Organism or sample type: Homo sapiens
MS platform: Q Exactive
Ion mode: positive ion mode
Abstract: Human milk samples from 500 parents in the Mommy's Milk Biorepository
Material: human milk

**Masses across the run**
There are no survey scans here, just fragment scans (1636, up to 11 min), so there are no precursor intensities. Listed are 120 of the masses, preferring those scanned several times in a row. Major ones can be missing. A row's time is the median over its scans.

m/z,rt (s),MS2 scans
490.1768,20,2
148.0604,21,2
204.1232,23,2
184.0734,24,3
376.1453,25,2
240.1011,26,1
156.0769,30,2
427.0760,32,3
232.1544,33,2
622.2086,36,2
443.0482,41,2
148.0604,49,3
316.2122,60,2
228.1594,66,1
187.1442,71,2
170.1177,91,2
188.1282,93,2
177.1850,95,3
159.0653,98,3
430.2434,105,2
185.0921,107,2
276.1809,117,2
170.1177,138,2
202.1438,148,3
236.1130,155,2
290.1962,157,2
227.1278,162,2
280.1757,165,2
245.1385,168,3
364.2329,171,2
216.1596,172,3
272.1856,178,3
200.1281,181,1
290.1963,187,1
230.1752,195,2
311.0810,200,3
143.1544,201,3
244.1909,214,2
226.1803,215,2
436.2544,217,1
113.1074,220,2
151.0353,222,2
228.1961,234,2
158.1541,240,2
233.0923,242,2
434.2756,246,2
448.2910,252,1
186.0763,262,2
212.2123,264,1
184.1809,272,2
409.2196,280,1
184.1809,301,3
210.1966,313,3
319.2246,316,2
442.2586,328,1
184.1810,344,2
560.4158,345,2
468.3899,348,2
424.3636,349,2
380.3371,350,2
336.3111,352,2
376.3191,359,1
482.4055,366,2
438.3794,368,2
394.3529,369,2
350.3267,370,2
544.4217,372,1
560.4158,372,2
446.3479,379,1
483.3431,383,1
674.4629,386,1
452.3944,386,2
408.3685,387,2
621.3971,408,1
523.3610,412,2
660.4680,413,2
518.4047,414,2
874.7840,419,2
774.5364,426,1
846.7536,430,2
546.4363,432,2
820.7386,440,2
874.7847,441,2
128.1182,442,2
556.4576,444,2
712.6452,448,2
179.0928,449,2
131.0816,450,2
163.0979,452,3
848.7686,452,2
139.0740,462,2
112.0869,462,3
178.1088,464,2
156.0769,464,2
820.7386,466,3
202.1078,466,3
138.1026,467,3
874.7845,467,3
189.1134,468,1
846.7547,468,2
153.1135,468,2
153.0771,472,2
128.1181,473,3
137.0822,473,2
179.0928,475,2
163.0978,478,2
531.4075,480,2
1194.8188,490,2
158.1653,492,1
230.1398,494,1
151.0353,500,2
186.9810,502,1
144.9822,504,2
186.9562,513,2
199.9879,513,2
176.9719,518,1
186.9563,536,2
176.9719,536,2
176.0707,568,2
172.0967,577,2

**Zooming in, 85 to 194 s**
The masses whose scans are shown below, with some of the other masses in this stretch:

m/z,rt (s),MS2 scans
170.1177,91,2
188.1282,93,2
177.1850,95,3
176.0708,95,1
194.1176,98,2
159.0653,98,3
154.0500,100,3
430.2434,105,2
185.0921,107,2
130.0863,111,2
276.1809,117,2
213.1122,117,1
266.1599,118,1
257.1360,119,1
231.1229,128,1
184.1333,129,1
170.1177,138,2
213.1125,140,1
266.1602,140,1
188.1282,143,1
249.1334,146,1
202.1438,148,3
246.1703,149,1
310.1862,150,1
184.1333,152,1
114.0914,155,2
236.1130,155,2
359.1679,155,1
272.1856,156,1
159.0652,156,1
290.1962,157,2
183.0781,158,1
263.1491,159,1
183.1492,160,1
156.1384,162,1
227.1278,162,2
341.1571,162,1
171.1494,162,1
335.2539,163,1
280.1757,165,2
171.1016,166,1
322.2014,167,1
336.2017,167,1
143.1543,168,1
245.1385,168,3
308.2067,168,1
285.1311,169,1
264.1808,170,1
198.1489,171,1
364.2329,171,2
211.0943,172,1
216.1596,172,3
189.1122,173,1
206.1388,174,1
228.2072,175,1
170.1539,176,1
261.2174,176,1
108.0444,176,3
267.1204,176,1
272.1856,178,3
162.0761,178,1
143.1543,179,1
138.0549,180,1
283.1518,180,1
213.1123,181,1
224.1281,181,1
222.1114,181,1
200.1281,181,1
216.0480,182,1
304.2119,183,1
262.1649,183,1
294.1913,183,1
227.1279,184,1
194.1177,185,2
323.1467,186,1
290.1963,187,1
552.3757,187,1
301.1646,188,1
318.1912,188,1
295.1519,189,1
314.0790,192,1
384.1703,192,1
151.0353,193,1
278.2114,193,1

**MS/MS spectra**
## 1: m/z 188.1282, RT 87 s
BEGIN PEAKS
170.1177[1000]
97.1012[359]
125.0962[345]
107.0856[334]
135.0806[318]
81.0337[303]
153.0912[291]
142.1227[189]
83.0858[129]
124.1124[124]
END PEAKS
Likely formula C9H17NO3 ([M+H]+, ion C9H18NO3+). Class: Fatty Acyls.
Fragment ions:
- 81.0337 C5H5O+
- 83.0858 C6H11+
- 97.1012 C7H13+
- 107.0856 C8H11+
- 124.1124 C8H14N+
- 125.0962 C8H13O+
- 135.0806 C9H11O+
- 142.1227 C8H16NO+
- 153.0912 C9H13O2+
- 170.1177 C9H16NO2+
Structure candidates for C9H17NO3 [M+H]+, most likely first:
- 9-amino-9-oxononanoic acid, NC(=O)CCCCCCCC(=O)O: 0.52
- 8-amino-7-oxononanoic acid, CC(N)C(=O)CCCCCC(=O)O: 0.07
- 8-amino-2-methyl-8-oxooctanoic acid, CC(CCCCCC(N)=O)C(=O)O: 0.05
- something else: 0.36

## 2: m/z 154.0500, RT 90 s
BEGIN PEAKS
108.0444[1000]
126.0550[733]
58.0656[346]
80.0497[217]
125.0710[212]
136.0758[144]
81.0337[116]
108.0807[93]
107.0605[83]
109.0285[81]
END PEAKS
Likely formula C7H7NO3 ([M+H]+, ion C7H8NO3+).
Fragment ions:
- 80.0497 C5H6N+
- 81.0337 C5H5O+
- 108.0444 C6H6NO+
- 109.0285 C6H5O2+
- 126.0550 C6H8NO2+

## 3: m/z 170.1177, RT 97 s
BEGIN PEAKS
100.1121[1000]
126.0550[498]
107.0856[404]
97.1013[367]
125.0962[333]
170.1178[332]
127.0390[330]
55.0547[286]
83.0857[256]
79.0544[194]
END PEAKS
Elutes with scan 1, and together they fit one molecule, C9H17NO3, as [M+H]+ there and [M+H-H2O]+ here. That would make the ion C9H16NO2+.
Fragment ions:
- 55.0547 C4H7+
- 79.0544 C6H7+
- 83.0857 C6H11+
- 97.1013 C7H13+
- 100.1121 C6H14N+
- 107.0856 C8H11+
- 125.0962 C8H13O+
- 126.0550 C6H8NO2+
- 170.1178 precursor

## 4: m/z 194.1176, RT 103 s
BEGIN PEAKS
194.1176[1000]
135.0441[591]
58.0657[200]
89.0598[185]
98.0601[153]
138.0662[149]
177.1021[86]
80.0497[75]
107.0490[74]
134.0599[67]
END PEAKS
Composition C11H16NO2+; not identified further.
Fragment ions:
- 58.0657 C3H8N+
- 80.0497 C5H6N+
- 98.0601 C5H8NO+
- 107.0490 C7H7O+
- 134.0599 C8H8NO+
- 135.0441 C8H7O2+
- 194.1176 precursor
Structure candidates, most likely first:
- (3-carboxyphenyl)methyl-trimethylazanium, C[N+](C)(C)Cc1cccc(C(=O)O)c1 as [M]+: 0.21
- (4-carboxyphenyl)methyl-trimethylazanium, C[N+](C)(C)Cc1ccc(C(=O)O)cc1 as [M]+: 0.15
- 1,3-Benzodioxolylbutanamine, CCC(N)Cc1ccc2c(c1)OCO2 as [M+H]+: 0.08
- C[N+](C)(C)Cc1ccc2c(c1)OCO2 as [M]+ (in silico): 0.03
- something else: 0.53

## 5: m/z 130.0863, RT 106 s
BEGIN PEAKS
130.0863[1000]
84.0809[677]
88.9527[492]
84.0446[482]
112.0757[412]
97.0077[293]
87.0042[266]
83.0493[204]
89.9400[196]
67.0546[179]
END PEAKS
Composition C6H12NO2+; not identified further.
Fragment ions:
- 67.0546 C5H7+
- 83.0493 C5H7O+
- 84.0446 C4H6NO+
- 84.0809 C5H10N+
- 112.0757 C6H10NO+
- 130.0863 precursor
Structure candidates, most likely first:
- Afegostat, OCC1CNCC(O)C1O as [M+H-H2O]+: 0.25
- Nipecotic acid, O=C(O)C1CCCNC1 as [M+H]+: 0.18
- 2-aminocyclopentanecarboxylic acid, NC1CCCC1C(=O)O as [M+H]+: 0.06
- something else: 0.51

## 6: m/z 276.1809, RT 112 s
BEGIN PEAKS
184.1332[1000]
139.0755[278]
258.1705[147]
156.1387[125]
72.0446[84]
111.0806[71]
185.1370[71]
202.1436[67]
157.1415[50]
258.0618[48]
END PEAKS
Likely formula C13H25NO5 ([M+H]+, ion C13H26NO5+). Class: Fatty Acyls.
Fragment ions:
- 72.0446 C3H6NO+
- 111.0806 C7H11O+
- 139.0755 C8H11O2+
- 156.1387 C9H18NO+
- 184.1332 C10H18NO2+
- 202.1436 C10H20NO3+
- 258.1705 C13H24NO4+
Structure candidates for C13H25NO5 [M+H]+, most likely first:
- CN(C)C(=O)CCCCCCC(=O)OCC(O)CO (in silico): 0.19
- something else: 0.81

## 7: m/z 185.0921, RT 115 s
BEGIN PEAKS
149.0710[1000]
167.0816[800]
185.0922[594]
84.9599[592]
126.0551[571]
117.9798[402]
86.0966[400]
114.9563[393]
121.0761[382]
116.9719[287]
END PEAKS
Composition C8H13N2O3+; not identified further.
Fragment ions:
- 86.0966 C5H12N+
- 121.0761 C7H9N2+
- 126.0551 C6H8NO2+
- 149.0710 C8H9N2O+
- 167.0816 C8H11N2O2+
- 185.0922 precursor
Structure candidates for C8H12N2O3 [M+H]+, most likely first:
- 4-pyrazin-2-ylbutane-1,2,3-triol, OCC(O)C(O)Cc1cnccn1: 0.22
- 3-[3-(hydroxymethyl)pyrazin-2-yl]propane-1,2-diol, OCc1nccnc1CC(O)CO: 0.06
- something else: 0.72

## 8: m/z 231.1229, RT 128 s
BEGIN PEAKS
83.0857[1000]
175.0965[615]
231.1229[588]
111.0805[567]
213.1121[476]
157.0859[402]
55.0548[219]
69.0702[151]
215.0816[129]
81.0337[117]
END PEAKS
Likely formula C11H18O5 ([M+H]+, ion C11H19O5+).
Fragment ions:
- 55.0548 C4H7+
- 69.0702 C5H9+
- 81.0337 C5H5O+
- 83.0857 C6H11+
- 111.0805 C7H11O+
- 157.0859 C8H13O3+
- 175.0965 C8H15O4+
- 213.1121 C11H17O4+
- 231.1229 precursor
Structure candidates for C11H18O5 [M+H]+, most likely first:
- 8-(oxiran-2-ylmethoxy)-8-oxooctanoic acid, O=C(O)CCCCCCC(=O)OCC1CO1: 0.29
- something else: 0.71

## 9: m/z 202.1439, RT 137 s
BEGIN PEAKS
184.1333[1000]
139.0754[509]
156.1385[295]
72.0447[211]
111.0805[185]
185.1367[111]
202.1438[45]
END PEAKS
Likely formula C10H19NO3 ([M+H]+, ion C10H20NO3+). Class: Fatty Acyls.
Fragment ions:
- 72.0447 C3H6NO+
- 111.0805 C7H11O+
- 139.0754 C8H11O2+
- 156.1385 C9H18NO+
- 184.1333 C10H18NO2+
- 202.1438 precursor
Structure candidates for C10H19NO3 [M+H]+, most likely first:
- 8-(dimethylamino)-8-oxooctanoic acid, CN(C)C(=O)CCCCCCC(=O)O (in silico): 0.19
- something else: 0.81

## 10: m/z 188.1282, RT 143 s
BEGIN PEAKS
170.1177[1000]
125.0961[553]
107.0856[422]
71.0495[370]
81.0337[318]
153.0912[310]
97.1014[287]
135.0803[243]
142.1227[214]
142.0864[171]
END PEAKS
Composition C9H18NO3+; not identified further.
Fragment ions:
- 71.0495 C4H7O+
- 81.0337 C5H5O+
- 97.1014 C7H13+
- 107.0856 C8H11+
- 125.0961 C8H13O+
- 135.0803 C9H11O+
- 142.0864 C7H12NO2+
- 142.1227 C8H16NO+
- 153.0912 C9H13O2+
- 170.1177 C9H16NO2+

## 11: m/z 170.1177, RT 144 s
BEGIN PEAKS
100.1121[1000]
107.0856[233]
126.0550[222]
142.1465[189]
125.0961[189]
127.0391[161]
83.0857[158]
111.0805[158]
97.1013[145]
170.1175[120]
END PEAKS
Composition C9H16NO2+; not identified further.
Fragment ions:
- 83.0857 C6H11+
- 97.1013 C7H13+
- 100.1121 C6H14N+
- 107.0856 C8H11+
- 111.0805 C7H11O+
- 125.0961 C8H13O+
- 126.0550 C6H8NO2+
- 170.1175 precursor

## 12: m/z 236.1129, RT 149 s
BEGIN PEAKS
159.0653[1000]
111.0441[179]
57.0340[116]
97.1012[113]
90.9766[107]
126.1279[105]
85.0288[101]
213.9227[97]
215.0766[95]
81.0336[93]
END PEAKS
Composition C9H18NO6+; not identified further.
Fragment ions:
- 57.0340 C3H5O+
- 81.0336 C5H5O+
- 85.0288 C4H5O2+
- 97.1012 C7H13+
- 111.0441 C6H7O2+
- 159.0653 C7H11O4+
Structure candidates for C9H14O6 [M+NH4]+, most likely first:
- triacetin, CC(=O)OCC(COC(C)=O)OC(C)=O: 0.10
- something else: 0.90

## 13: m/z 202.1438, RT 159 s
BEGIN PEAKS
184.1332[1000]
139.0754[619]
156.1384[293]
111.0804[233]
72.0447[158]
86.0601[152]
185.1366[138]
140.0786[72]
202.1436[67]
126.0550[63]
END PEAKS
Likely formula C10H19NO3 ([M+H]+, ion C10H20NO3+).
Fragment ions:
- 72.0447 C3H6NO+
- 86.0601 C4H8NO+
- 111.0804 C7H11O+
- 139.0754 C8H11O2+
- 156.1384 C9H18NO+
- 184.1332 C10H18NO2+
- 202.1436 precursor
Structure candidates for C10H19NO3 [M+H]+, most likely first:
- 8-(dimethylamino)-8-oxooctanoic acid, CN(C)C(=O)CCCCCCC(=O)O (in silico): 0.19
- something else: 0.81

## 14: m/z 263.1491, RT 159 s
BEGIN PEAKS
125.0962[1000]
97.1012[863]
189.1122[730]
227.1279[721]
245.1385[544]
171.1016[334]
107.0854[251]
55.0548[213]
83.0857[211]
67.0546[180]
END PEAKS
Tentative: MG 9:1;O2 (C12H22O6, [M+H]+). Compound class: monoacylglycerol.
Fragment ions:
- 55.0548 C4H7+
- 67.0546 C5H7+
- 83.0857 C6H11+
- 97.1012 C7H13+
- 107.0854 C8H11+
- 125.0962 C8H13O+
- 171.1016 C9H15O3+
- 189.1122 C9H17O4+
- 227.1279 C12H19O4+
- 245.1385 C12H21O5+

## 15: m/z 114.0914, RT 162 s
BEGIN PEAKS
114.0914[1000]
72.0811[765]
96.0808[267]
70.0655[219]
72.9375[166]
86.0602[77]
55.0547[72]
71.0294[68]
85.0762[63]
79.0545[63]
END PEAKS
Composition C6H12NO+; not identified further.
Fragment ions:
- 55.0547 C4H7+
- 70.0655 C4H8N+
- 72.0811 C4H10N+
- 79.0545 C6H7+
- 86.0602 C4H8NO+
- 96.0808 C6H10N+
- 114.0914 precursor

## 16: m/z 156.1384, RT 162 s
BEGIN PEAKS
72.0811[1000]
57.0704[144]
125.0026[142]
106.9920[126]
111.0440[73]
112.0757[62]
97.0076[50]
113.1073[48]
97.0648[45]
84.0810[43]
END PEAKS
Composition C9H18NO+; not identified further. May be an in-source fragment.
Fragment ions:
- 57.0704 C4H9+
- 72.0811 C4H10N+
- 84.0810 C5H10N+
- 97.0648 C6H9O+
- 112.0757 C6H10NO+

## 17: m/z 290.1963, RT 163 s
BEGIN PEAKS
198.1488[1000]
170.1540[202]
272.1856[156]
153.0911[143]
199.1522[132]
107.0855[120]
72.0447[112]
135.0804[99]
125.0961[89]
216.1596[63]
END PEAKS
Likely formula C14H27NO5 ([M+H]+, ion C14H28NO5+). Class: Fatty Acyls.
Fragment ions:
- 72.0447 C3H6NO+
- 107.0855 C8H11+
- 125.0961 C8H13O+
- 135.0804 C9H11O+
- 153.0911 C9H13O2+
- 170.1540 C10H20NO+
- 198.1488 C11H20NO2+
- 216.1596 C11H22NO3+
- 272.1856 C14H26NO4+
Structure candidates for C14H27NO5 [M+H]+, most likely first:
- CN(C)C(=O)CCCCCCCC(=O)OCC(O)CO (in silico): 0.12
- something else: 0.88

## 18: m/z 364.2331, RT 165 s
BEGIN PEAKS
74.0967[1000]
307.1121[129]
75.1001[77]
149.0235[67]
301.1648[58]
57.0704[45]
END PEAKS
Ion formula probably C17H34NO7+. This ion alone may not settle the call.
Fragment ions:
- 57.0704 C4H9+
- 74.0967 C4H12N+
- 149.0235 C8H5O3+
- 301.1648 C15H25O6+

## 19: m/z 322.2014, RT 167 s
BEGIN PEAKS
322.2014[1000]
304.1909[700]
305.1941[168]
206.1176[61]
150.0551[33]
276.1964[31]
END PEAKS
Likely formula C18H27NO4 ([M+H]+, ion C18H28NO4+).
Fragment ions:
- 150.0551 C8H8NO2+
- 206.1176 C12H16NO2+
- 276.1964 C17H26NO2+
- 304.1909 C18H26NO3+
- 322.2014 precursor
Structure candidates for C18H27NO4 [M+H]+, most likely first:
- 7-[5-[(E)-3-oxooct-1-enyl]-1,3-oxazol-4-yl]heptanoic acid, CCCCCC(=O)C=Cc1ocnc1CCCCCCC(=O)O: 0.05
- 4-(10-carboxydecylamino)benzoic acid, O=C(O)CCCCCCCCCCNc1ccc(C(=O)O)cc1: 0.05
- something else: 0.90

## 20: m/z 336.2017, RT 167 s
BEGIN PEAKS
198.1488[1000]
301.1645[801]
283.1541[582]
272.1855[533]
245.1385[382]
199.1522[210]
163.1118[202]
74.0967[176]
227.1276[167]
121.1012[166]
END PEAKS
Composition C15H30NO7+; not identified further.
Fragment ions:
- 121.1012 C9H13+
- 163.1118 C11H15O+
- 198.1488 C11H20NO2+
- 227.1276 C12H19O4+
- 245.1385 C12H21O5+
- 272.1855 C14H26NO4+
- 283.1541 C15H23O5+
- 301.1645 C15H25O6+

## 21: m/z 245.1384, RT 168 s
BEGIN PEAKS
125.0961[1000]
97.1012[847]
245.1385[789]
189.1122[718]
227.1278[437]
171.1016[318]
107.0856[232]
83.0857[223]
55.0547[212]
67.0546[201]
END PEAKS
Composition C12H21O5+; not identified further.
Fragment ions:
- 55.0547 C4H7+
- 67.0546 C5H7+
- 83.0857 C6H11+
- 97.1012 C7H13+
- 107.0856 C8H11+
- 125.0961 C8H13O+
- 171.1016 C9H15O3+
- 189.1122 C9H17O4+
- 227.1278 C12H19O4+
- 245.1385 precursor

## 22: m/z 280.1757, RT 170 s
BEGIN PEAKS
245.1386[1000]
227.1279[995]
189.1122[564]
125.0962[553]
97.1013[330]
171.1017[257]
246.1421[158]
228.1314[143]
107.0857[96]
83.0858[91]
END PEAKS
Likely formula C12H22O6 ([M+NH4]+, ion C12H26NO6+).
Fragment ions:
- 83.0858 C6H11+
- 97.1013 C7H13+
- 107.0857 C8H11+
- 125.0962 C8H13O+
- 171.1017 C9H15O3+
- 189.1122 C9H17O4+
- 227.1279 C12H19O4+
- 245.1386 C12H21O5+

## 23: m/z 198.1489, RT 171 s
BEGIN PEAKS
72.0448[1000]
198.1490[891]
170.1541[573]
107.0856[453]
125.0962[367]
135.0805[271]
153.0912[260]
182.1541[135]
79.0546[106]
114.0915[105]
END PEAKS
Composition C11H20NO2+; not identified further.
Fragment ions:
- 72.0448 C3H6NO+
- 79.0546 C6H7+
- 107.0856 C8H11+
- 114.0915 C6H12NO+
- 125.0962 C8H13O+
- 135.0805 C9H11O+
- 153.0912 C9H13O2+
- 170.1541 C10H20NO+
- 198.1490 precursor

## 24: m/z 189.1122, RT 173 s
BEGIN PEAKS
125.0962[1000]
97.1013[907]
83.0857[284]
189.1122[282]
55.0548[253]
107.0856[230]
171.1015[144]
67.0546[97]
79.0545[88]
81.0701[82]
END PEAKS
Azelaic acid, C9H16O4, [M+H]+, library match (level 2). SMILES O=C(O)CCCCCCCC(=O)O. Compound class: Lipids and lipid-like molecules > Fatty Acyls.
Fragment ions:
- 55.0548 C4H7+
- 67.0546 C5H7+
- 79.0545 C6H7+
- 81.0701 C6H9+
- 83.0857 C6H11+
- 97.1013 C7H13+
- 107.0856 C8H11+
- 125.0962 C8H13O+
- 171.1015 C9H15O3+
- 189.1122 precursor

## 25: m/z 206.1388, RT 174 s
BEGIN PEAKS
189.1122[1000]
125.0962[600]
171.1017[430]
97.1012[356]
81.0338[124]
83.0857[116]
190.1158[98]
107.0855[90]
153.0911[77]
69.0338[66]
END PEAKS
Comes out with scan 24, and the two masses fit one molecule, C9H16O4, as [M+H]+ there and [M+NH4]+ here. That would make the ion C9H20NO4+.
Fragment ions:
- 69.0338 C4H5O+
- 81.0338 C5H5O+
- 83.0857 C6H11+
- 97.1012 C7H13+
- 107.0855 C8H11+
- 125.0962 C8H13O+
- 153.0911 C9H13O2+
- 171.1017 C9H15O3+
- 189.1122 C9H17O4+

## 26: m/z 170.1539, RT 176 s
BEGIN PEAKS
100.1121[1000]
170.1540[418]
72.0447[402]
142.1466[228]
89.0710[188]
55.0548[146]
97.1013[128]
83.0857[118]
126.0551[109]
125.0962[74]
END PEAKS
Composition C10H20NO+; not identified further. May be an in-source fragment.
Fragment ions:
- 55.0548 C4H7+
- 72.0447 C3H6NO+
- 83.0857 C6H11+
- 97.1013 C7H13+
- 100.1121 C6H14N+
- 125.0962 C8H13O+
- 170.1540 precursor

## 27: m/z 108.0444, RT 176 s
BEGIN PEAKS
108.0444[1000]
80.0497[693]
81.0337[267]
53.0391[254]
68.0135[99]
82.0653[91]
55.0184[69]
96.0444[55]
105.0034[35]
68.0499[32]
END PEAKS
Composition C6H6NO+; not identified further.
Fragment ions:
- 53.0391 C4H5+
- 55.0184 C3H3O+
- 68.0135 C3H2NO+
- 80.0497 C5H6N+
- 81.0337 C5H5O+
- 108.0444 precursor
Structure candidates, most likely first:
- 3-amino-4-hydroxycyclohexa-2,5-dien-1-one, NC1=CC(=O)C=CC1O as [M+H-H2O]+: 0.18
- Pyridine-3-carbaldehyde, O=Cc1cccnc1 as [M+H]+: 0.05
- something else: 0.77

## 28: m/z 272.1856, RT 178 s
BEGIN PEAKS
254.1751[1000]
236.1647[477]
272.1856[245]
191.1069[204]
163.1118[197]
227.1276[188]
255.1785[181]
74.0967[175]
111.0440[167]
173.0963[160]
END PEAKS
Likely formula C14H25NO4 ([M+H]+, ion C14H26NO4+).
Fragment ions:
- 74.0967 C4H12N+
- 111.0440 C6H7O2+
- 163.1118 C11H15O+
- 173.0963 C12H13O+
- 191.1069 C12H15O2+
- 227.1276 C12H19O4+
- 236.1647 C14H22NO2+
- 254.1751 C14H24NO3+
- 272.1856 precursor

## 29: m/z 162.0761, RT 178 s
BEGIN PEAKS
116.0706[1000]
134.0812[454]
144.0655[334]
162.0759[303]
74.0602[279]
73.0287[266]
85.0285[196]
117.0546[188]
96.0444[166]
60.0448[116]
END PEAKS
Composition C6H12NO4+; not identified further.
Fragment ions:
- 60.0448 C2H6NO+
- 73.0287 C3H5O2+
- 74.0602 C3H8NO+
- 85.0285 C4H5O2+
- 96.0444 C5H6NO+
- 116.0706 C5H10NO2+
- 117.0546 C5H9O3+
- 134.0812 C5H12NO3+
- 144.0655 C6H10NO3+
- 162.0759 precursor

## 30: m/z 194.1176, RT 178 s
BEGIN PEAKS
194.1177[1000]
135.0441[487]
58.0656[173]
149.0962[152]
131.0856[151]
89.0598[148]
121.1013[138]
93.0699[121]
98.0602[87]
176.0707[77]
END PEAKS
Composition C11H16NO2+; not identified further.
Fragment ions:
- 58.0656 C3H8N+
- 93.0699 C7H9+
- 98.0602 C5H8NO+
- 121.1013 C9H13+
- 131.0856 C10H11+
- 135.0441 C8H7O2+
- 149.0962 C10H13O+
- 194.1177 precursor

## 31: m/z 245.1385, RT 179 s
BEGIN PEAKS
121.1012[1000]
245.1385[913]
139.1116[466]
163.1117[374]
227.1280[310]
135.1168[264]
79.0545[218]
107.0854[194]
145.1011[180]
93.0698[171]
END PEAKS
Comes out with scan 22, and the two masses fit one molecule, C12H22O6, as [M+NH4]+ there and [M+H-H2O]+ here. So this ion is probably C12H21O5+.
Fragment ions:
- 79.0545 C6H7+
- 93.0698 C7H9+
- 107.0854 C8H11+
- 121.1012 C9H13+
- 135.1168 C10H15+
- 139.1116 C9H15O+
- 145.1011 C11H13+
- 163.1117 C11H15O+
- 227.1280 C12H19O4+
- 245.1385 precursor

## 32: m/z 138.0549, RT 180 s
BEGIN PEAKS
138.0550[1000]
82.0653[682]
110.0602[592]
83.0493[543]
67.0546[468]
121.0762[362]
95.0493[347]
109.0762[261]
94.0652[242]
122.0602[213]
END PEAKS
Composition C7H8NO2+; not identified further.
Fragment ions:
- 67.0546 C5H7+
- 82.0653 C5H8N+
- 83.0493 C5H7O+
- 94.0652 C6H8N+
- 95.0493 C6H7O+
- 110.0602 C6H8NO+
- 138.0550 precursor

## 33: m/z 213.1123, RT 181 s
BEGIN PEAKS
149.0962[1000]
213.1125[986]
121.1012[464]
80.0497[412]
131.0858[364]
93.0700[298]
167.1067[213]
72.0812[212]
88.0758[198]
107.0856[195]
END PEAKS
Neutral losses: CH2O2 to 167.1067, CH2O2 + H2O to 149.0962. Low-mass fragments fit 167.1067 C10H15O2+, 149.0962 C10H13O+, 121.1012 C9H13+, 107.0856 C8H11+, 93.0700 C7H9+, 88.0758 C4H10NO+, 80.0497 C5H6N+, 72.0812 C4H10N+.

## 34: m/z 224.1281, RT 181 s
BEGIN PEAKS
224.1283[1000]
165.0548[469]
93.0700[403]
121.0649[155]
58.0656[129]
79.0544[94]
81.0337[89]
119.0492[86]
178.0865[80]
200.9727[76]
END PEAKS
Composition C12H18NO3+; not identified further.
Fragment ions:
- 58.0656 C3H8N+
- 79.0544 C6H7+
- 81.0337 C5H5O+
- 93.0700 C7H9+
- 119.0492 C8H7O+
- 121.0649 C8H9O+
- 165.0548 C9H9O3+
- 178.0865 C10H12NO2+
- 224.1283 precursor

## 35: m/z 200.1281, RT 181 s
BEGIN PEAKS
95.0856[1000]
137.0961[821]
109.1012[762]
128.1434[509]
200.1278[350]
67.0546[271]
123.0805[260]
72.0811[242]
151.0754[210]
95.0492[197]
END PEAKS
Composition C10H18NO3+; not identified further.
Fragment ions:
- 67.0546 C5H7+
- 95.0492 C6H7O+
- 95.0856 C7H11+
- 109.1012 C8H13+
- 123.0805 C8H11O+
- 137.0961 C9H13O+
- 151.0754 C9H11O2+
- 200.1278 precursor

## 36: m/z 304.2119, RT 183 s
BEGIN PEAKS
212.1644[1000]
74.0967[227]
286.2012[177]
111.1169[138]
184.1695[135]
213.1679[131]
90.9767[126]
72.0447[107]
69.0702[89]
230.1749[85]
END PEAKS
Likely formula C15H29NO5 ([M+H]+, ion C15H30NO5+). Class: Fatty Acyls.
Fragment ions:
- 69.0702 C5H9+
- 72.0447 C3H6NO+
- 74.0967 C4H12N+
- 111.1169 C8H15+
- 184.1695 C11H22NO+
- 212.1644 C12H22NO2+
- 230.1749 C12H24NO3+
- 286.2012 C15H28NO4+
Structure candidates for C15H29NO5 [M+H]+, most likely first:
- CCN(CC)C(=O)CCCCCCC(=O)OCC(O)CO (in silico): 0.11
- something else: 0.89

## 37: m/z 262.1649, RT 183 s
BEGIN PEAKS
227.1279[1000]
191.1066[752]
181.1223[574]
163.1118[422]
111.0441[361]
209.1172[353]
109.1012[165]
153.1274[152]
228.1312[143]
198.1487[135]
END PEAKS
Likely formula C12H20O5 ([M+NH4]+, ion C12H24NO5+).
Fragment ions:
- 109.1012 C8H13+
- 111.0441 C6H7O2+
- 153.1274 C10H17O+
- 163.1118 C11H15O+
- 181.1223 C11H17O2+
- 191.1066 C12H15O2+
- 198.1487 C11H20NO2+
- 209.1172 C12H17O3+
- 227.1279 C12H19O4+

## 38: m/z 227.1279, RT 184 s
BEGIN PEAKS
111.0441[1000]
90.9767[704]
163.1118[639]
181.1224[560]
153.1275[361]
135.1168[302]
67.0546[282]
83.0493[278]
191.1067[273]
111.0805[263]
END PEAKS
Comes out with scan 37, and together they fit one molecule, C12H20O5, as [M+NH4]+ there and [M+H-H2O]+ here. The ion is then C12H19O4+.
Fragment ions:
- 67.0546 C5H7+
- 83.0493 C5H7O+
- 111.0441 C6H7O2+
- 111.0805 C7H11O+
- 135.1168 C10H15+
- 153.1275 C10H17O+
- 163.1118 C11H15O+
- 181.1224 C11H17O2+
- 191.1067 C12H15O2+

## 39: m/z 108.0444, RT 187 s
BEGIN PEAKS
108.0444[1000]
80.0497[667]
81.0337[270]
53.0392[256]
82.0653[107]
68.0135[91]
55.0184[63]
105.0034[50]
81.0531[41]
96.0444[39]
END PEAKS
Composition C6H6NO+; not identified further.
Fragment ions:
- 53.0392 C4H5+
- 55.0184 C3H3O+
- 68.0135 C3H2NO+
- 80.0497 C5H6N+
- 81.0337 C5H5O+
- 108.0444 precursor
Structure candidates, most likely first:
- 3-amino-4-hydroxycyclohexa-2,5-dien-1-one, NC1=CC(=O)C=CC1O as [M+H-H2O]+: 0.09
- Pyridine-3-carbaldehyde, O=Cc1cccnc1 as [M+H]+: 0.05
- something else: 0.86

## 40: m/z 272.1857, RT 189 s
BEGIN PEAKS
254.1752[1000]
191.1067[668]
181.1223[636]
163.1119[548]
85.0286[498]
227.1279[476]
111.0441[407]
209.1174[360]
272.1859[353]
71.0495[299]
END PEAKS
Composition C14H26NO4+; not identified further.
Fragment ions:
- 71.0495 C4H7O+
- 85.0286 C4H5O2+
- 111.0441 C6H7O2+
- 163.1119 C11H15O+
- 181.1223 C11H17O2+
- 191.1067 C12H15O2+
- 209.1174 C12H17O3+
- 227.1279 C12H19O4+
- 254.1752 C14H24NO3+
- 272.1859 precursor

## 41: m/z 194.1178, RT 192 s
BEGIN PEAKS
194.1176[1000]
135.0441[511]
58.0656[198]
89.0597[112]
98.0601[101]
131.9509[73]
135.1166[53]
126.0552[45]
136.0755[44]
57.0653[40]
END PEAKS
Likely formula C11H15NO2 ([M+H]+, ion C11H16NO2+).
Fragment ions:
- 58.0656 C3H8N+
- 98.0601 C5H8NO+
- 126.0552 C6H8NO2+
- 135.0441 C8H7O2+
- 135.1166 C10H15+
- 136.0755 C8H10NO+
- 194.1176 precursor
Structure candidates for C11H15NO2 [M+H]+, most likely first:
- 1,3-Benzodioxolylbutanamine, CCC(N)Cc1ccc2c(c1)OCO2: 0.13
- CNC(C)Cc1cccc(C(=O)O)c1 (in silico): 0.03
- something else: 0.84

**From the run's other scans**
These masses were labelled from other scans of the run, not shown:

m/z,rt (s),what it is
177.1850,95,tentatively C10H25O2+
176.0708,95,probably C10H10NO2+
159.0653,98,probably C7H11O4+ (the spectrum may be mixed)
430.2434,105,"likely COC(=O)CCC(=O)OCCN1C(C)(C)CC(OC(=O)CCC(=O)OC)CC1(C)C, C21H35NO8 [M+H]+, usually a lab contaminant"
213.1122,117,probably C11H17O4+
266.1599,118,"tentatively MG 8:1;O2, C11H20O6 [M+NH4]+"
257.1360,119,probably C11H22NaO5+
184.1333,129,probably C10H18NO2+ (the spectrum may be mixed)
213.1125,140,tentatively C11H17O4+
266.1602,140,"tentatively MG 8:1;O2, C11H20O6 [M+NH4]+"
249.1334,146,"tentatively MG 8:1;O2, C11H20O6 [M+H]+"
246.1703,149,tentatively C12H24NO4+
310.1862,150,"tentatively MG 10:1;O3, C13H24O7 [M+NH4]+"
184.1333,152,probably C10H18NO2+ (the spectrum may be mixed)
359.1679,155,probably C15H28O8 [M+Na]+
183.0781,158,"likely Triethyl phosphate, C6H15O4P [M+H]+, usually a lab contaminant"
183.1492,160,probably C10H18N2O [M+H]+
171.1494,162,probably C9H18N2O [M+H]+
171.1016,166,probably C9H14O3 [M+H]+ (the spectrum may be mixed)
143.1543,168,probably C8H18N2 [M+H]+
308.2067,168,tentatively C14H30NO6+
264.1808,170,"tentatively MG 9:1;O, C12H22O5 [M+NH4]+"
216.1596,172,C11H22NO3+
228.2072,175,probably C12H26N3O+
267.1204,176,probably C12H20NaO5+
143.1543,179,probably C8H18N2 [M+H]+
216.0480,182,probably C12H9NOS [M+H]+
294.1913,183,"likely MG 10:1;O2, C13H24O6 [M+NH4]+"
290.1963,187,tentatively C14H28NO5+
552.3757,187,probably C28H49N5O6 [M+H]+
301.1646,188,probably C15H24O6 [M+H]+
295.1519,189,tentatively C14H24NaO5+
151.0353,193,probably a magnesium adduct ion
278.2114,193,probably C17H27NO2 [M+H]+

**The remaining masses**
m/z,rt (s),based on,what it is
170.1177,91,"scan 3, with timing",probably [M+H-H2O]+ of the molecule that gives 188.1282 (C9H17NO3)
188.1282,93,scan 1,probably C9H17NO3 [M+H]+
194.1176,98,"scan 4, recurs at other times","C11H16NO2+ (perhaps background, or a peak's tail)"
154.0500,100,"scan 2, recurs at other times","probably C7H7NO3 [M+H]+ (perhaps background, or a peak's tail)"
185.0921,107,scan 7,C8H13N2O3+
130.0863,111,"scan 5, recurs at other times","C6H12NO2+ (perhaps background, or a peak's tail)"
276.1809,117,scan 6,probably C13H25NO5 [M+H]+
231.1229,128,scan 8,probably C11H18O5 [M+H]+
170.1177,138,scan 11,C9H16NO2+
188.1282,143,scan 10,C9H18NO3+
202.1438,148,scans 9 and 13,probably C10H19NO3 [M+H]+
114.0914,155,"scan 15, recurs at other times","C6H12NO+ (perhaps background, or a peak's tail)"
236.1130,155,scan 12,C9H18NO6+
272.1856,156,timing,probably [M+H-H2O]+ of the molecule that gives 290.1962 (C14H27NO5)
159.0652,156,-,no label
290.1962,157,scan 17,probably C14H27NO5 [M+H]+
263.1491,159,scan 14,"tentatively MG 9:1;O2 or an isomer, C12H22O6 [M+H]+"
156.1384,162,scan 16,C9H18NO+
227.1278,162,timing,probably [M+H-2H2O]+ of the molecule that gives 263.1491 (tentatively MG 9:1;O2 or an isomer)
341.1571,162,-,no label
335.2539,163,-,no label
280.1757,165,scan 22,probably C12H22O6 [M+NH4]+
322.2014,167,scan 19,probably C18H27NO4 [M+H]+
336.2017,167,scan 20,C15H30NO7+
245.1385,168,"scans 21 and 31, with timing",probably [M+H-H2O]+ of the molecule that gives 280.1757 (C12H22O6)
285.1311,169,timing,probably [M+Na]+ of the molecule that gives 280.1757 (C12H22O6)
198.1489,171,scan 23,C11H20NO2+
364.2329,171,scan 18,tentatively C17H34NO7+
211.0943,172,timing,probably [M+Na]+ of the molecule that gives 189.1122 (putatively Azelaic acid)
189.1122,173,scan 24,"putatively Azelaic acid, C9H16O4 [M+H]+"
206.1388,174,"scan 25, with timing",probably [M+NH4]+ of the molecule that gives 189.1122 (putatively Azelaic acid)
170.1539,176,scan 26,C10H20NO+
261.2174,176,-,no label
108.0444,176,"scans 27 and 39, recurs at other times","C6H6NO+ (perhaps background, or a peak's tail)"
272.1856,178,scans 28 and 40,probably C14H25NO4 [M+H]+
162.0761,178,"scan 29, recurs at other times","C6H12NO4+ (perhaps background, or a peak's tail)"
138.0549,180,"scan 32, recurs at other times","C7H8NO2+ (perhaps background, or a peak's tail)"
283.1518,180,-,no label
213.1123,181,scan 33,no label
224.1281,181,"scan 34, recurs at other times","C12H18NO3+ (perhaps background, or a peak's tail)"
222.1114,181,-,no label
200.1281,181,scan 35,C10H18NO3+
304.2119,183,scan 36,probably C15H29NO5 [M+H]+
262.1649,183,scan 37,probably C12H20O5 [M+NH4]+
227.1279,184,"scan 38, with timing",probably [M+H-H2O]+ of the molecule that gives 262.1649 (C12H20O5)
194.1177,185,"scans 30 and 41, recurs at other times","probably C11H15NO2 [M+H]+ (perhaps background, or a peak's tail)"
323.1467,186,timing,probably [M+Na]+ of the molecule that gives 301.1646 (C15H24O6)
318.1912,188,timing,probably [M+NH4]+ of the molecule that gives 301.1646 (C15H24O6)
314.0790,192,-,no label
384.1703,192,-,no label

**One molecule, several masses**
- At 93 s, 2 masses probably come from one molecule, C9H17NO3: 188.1282 [M+H]+ and 170.1177 [M+H-H2O]+.
- At 157 s, 2 masses probably come from one molecule, C14H27NO5: 290.1962 [M+H]+ and 272.1856 [M+H-H2O]+.
- At 159 s, 2 masses probably come from one molecule, tentatively MG 9:1;O2 or an isomer (C12H22O6): 263.1491 [M+H]+ and 227.1278 [M+H-2H2O]+.
- At 165 s, 3 masses probably come from one molecule, C12H22O6: 280.1757 [M+NH4]+, 285.1311 [M+Na]+ and 245.1385 [M+H-H2O]+.
- At 173 s, 3 masses probably come from one molecule, putatively Azelaic acid (C9H16O4): 189.1122 [M+H]+, 211.0943 [M+Na]+ and 206.1388 [M+NH4]+.
- At 183 s, 2 masses probably come from one molecule, C12H20O5: 262.1649 [M+NH4]+ and 227.1279 [M+H-H2O]+.
- At 188 s, 3 masses probably come from one molecule, C15H24O6: 301.1646 [M+H]+, 323.1467 [M+Na]+ and 318.1912 [M+NH4]+.